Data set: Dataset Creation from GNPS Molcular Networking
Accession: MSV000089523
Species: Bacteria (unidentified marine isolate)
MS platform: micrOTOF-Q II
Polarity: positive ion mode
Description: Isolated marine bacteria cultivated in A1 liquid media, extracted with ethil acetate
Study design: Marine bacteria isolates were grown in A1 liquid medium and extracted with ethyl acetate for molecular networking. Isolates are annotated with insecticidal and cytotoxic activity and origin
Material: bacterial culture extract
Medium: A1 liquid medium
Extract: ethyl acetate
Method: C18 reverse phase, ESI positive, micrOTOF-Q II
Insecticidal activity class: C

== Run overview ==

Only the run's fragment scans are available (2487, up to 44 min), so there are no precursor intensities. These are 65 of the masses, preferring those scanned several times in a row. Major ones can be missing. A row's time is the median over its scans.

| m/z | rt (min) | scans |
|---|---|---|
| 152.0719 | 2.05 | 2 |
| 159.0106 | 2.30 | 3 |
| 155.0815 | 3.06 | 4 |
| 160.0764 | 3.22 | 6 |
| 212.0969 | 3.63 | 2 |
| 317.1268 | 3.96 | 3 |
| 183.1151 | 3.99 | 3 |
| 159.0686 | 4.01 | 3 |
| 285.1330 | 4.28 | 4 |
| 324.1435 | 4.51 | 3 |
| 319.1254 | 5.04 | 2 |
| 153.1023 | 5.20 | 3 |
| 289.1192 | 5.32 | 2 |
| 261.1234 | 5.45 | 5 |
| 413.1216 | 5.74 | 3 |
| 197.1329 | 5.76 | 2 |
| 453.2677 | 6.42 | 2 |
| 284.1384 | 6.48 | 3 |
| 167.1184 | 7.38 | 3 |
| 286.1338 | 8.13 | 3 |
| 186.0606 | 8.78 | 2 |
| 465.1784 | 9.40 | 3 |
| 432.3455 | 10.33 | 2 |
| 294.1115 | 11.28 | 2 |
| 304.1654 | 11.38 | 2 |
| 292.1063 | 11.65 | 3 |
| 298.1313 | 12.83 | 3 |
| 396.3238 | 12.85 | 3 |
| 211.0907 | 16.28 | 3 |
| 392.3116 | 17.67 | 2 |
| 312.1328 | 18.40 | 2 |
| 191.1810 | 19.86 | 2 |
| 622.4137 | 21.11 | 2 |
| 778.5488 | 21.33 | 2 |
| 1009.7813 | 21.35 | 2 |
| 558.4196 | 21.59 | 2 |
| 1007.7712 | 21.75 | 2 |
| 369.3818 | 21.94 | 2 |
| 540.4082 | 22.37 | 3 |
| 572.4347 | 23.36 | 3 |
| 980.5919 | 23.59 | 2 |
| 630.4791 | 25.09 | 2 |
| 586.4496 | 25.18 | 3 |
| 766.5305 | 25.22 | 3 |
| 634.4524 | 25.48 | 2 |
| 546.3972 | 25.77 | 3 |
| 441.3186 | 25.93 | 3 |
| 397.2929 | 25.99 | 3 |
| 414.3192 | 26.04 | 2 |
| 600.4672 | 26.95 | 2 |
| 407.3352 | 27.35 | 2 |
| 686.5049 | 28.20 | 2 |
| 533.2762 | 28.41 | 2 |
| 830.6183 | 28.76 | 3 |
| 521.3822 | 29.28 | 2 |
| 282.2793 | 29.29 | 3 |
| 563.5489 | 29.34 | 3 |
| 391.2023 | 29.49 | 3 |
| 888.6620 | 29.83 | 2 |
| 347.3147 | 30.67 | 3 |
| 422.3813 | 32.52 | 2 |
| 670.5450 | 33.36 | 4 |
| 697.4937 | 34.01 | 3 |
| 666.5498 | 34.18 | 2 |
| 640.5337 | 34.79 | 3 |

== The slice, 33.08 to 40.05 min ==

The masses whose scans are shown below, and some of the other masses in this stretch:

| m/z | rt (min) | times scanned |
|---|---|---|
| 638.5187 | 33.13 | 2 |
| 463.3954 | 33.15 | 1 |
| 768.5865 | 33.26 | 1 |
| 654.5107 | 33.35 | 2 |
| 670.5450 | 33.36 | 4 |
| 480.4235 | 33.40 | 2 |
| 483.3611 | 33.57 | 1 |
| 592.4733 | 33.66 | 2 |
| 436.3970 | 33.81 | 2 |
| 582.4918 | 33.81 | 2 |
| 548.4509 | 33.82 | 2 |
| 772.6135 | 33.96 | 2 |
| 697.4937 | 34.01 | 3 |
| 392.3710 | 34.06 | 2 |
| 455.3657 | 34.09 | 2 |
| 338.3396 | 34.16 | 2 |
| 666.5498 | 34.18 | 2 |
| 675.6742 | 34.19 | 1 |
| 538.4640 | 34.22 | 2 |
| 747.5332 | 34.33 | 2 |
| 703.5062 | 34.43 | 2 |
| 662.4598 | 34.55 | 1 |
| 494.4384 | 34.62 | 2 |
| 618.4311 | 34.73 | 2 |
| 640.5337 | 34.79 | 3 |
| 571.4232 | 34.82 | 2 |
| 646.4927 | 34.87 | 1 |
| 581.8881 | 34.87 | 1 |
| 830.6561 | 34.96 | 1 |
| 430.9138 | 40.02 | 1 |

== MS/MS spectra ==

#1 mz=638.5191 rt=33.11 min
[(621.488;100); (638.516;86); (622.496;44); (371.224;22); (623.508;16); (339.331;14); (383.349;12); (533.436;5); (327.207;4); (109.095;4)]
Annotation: Ion C34H72NO9+, likely [M+NH4]+ of C34H68O9; structure open. Confidence 0.83.
Annotated peaks:
- m/z 371.224 C16H35O9+
- m/z 533.436 C30H61O7+
- m/z 621.488 C34H69O9+
- m/z 638.516 precursor
Chance of each structure for C34H68O9 [M+NH4]+:
- CCCCCCCCC=CCCCCCCCCOCCOCCOCCOCCOCCOCCOCCOCCO (0.40)
- something else (0.60)

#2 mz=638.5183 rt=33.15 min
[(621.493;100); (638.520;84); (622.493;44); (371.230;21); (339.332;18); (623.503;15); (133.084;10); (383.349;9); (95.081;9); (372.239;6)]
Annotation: The ion is C34H72NO9+. Confidence 0.94.
Annotated peaks:
- m/z 621.493 C34H69O9+
- m/z 622.493 C33H68NO9+
- m/z 638.520 precursor

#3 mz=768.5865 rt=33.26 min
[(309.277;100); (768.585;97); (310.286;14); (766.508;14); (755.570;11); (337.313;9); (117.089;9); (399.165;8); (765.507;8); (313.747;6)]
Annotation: Ion formula probably C40H82NO12+. Another ion of the same compound would help confirm this. Confidence 0.74.
Annotated peaks:
- m/z 117.089 C6H13O2+
- m/z 309.277 C20H37O2+
- m/z 768.585 precursor

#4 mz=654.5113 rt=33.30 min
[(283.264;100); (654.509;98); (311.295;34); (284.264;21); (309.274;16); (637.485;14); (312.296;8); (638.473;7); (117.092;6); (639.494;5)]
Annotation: [M+NH4]+ of C34H68O10; a weak lead is CCCCCCCCCCCCCCCCCC(=O)OCCOCCOCCOCCOCCOCCOCCOCCO or something close to it. Confidence 0.62. Class: Fatty Acyls. This scan alone may not settle the call.
Annotated peaks:
- m/z 117.092 C6H13O2+
- m/z 283.264 C18H35O2+
- m/z 309.274 C20H37O2+
- m/z 311.295 C20H39O2+
- m/z 637.485 C34H69O10+
- m/z 638.473 C33H68NO10+
- m/z 654.509 precursor

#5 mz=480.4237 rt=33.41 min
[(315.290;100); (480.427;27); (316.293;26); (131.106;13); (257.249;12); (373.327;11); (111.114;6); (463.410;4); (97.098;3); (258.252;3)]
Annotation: Ion formula probably C26H58NO6+. Much of the strong signal is not assigned to this ion.

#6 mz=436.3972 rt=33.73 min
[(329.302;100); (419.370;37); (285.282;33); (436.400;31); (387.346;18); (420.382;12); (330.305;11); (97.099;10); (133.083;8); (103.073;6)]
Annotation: Ion C24H54NO5+, likely [M+NH4]+ of C24H50O5; structure open. Much of the strong signal is not assigned to this ion.

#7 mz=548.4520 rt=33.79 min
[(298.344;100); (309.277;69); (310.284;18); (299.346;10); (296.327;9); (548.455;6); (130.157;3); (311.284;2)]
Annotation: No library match. Formula candidates: C34H62NO2S+ 0.12.

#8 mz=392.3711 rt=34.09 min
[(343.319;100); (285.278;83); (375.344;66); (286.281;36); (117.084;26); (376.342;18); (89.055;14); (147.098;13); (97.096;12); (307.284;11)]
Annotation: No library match. Formula: undetermined. Precursor loses NH3 to 375.344.

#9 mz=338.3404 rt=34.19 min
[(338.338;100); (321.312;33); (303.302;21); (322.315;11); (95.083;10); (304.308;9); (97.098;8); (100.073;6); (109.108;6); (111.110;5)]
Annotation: Ion formula probably C22H44NO+. Confidence 0.81. Class: Fatty Acyls.
Annotated peaks:
- m/z 303.302 C22H39+
- m/z 321.312 C22H41O+
- m/z 338.338 precursor

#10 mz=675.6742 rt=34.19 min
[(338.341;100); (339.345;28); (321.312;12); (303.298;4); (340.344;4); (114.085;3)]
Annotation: The ion is C44H87N2O2+. Confidence 0.99.
Annotated peaks:
- m/z 303.298 C17H39N2O2+
- m/z 321.312 C22H41O+
- m/z 338.341 C22H44NO+

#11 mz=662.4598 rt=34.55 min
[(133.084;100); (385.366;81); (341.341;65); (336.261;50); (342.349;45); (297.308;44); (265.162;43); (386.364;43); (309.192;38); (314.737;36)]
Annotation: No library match. Formula candidates: C38H64NO8+ 0.11.

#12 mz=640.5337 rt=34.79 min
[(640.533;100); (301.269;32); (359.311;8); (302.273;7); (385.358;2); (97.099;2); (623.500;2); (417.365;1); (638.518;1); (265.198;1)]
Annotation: Ion formula probably C34H74NO9+. Confidence 0.66.
Annotated peaks:
- m/z 97.099 C7H13+
- m/z 265.198 C13H29O5+
- m/z 301.269 C18H37O3+
- m/z 623.500 C34H71O9+
- m/z 640.533 precursor

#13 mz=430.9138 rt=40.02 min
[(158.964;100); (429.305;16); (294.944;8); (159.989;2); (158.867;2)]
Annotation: Likely salt cluster ion. Confidence 0.80.

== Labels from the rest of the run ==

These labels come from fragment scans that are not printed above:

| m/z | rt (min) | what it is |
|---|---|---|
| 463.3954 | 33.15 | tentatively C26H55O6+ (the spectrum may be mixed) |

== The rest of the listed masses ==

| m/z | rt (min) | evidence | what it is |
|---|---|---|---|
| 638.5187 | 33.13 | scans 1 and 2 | probably C34H68O9 [M+NH4]+ |
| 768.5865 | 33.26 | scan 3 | tentatively C40H82NO12+ |
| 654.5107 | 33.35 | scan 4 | tentatively CCCCCCCCCCCCCCCCCC(=O)OCCOCCOCCOCCOCCOCCOCCOCCO or an isomer, C34H68O10 [M+NH4]+, usually a lab contaminant |
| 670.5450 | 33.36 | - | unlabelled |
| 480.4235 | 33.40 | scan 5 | tentatively C26H58NO6+ (the spectrum may be mixed) |
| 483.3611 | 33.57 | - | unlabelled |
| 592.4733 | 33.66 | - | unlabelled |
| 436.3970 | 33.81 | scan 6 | probably C24H50O5 [M+NH4]+ (the spectrum may be mixed) |
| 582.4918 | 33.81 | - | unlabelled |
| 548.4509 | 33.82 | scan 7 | unlabelled |
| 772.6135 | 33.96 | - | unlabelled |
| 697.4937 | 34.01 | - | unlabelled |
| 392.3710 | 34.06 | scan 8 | unlabelled |
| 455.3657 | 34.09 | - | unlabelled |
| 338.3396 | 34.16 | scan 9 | tentatively C22H44NO+ |
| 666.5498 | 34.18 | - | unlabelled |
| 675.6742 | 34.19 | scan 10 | C44H87N2O2+ |
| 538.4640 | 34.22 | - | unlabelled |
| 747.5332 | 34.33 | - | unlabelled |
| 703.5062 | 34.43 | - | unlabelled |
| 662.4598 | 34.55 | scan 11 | unlabelled |
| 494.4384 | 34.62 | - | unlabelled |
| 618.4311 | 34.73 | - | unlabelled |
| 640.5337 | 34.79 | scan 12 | tentatively C34H74NO9+ |
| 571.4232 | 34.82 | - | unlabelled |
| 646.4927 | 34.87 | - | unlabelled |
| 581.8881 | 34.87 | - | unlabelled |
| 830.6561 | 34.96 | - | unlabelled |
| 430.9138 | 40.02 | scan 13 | probably a salt cluster ion |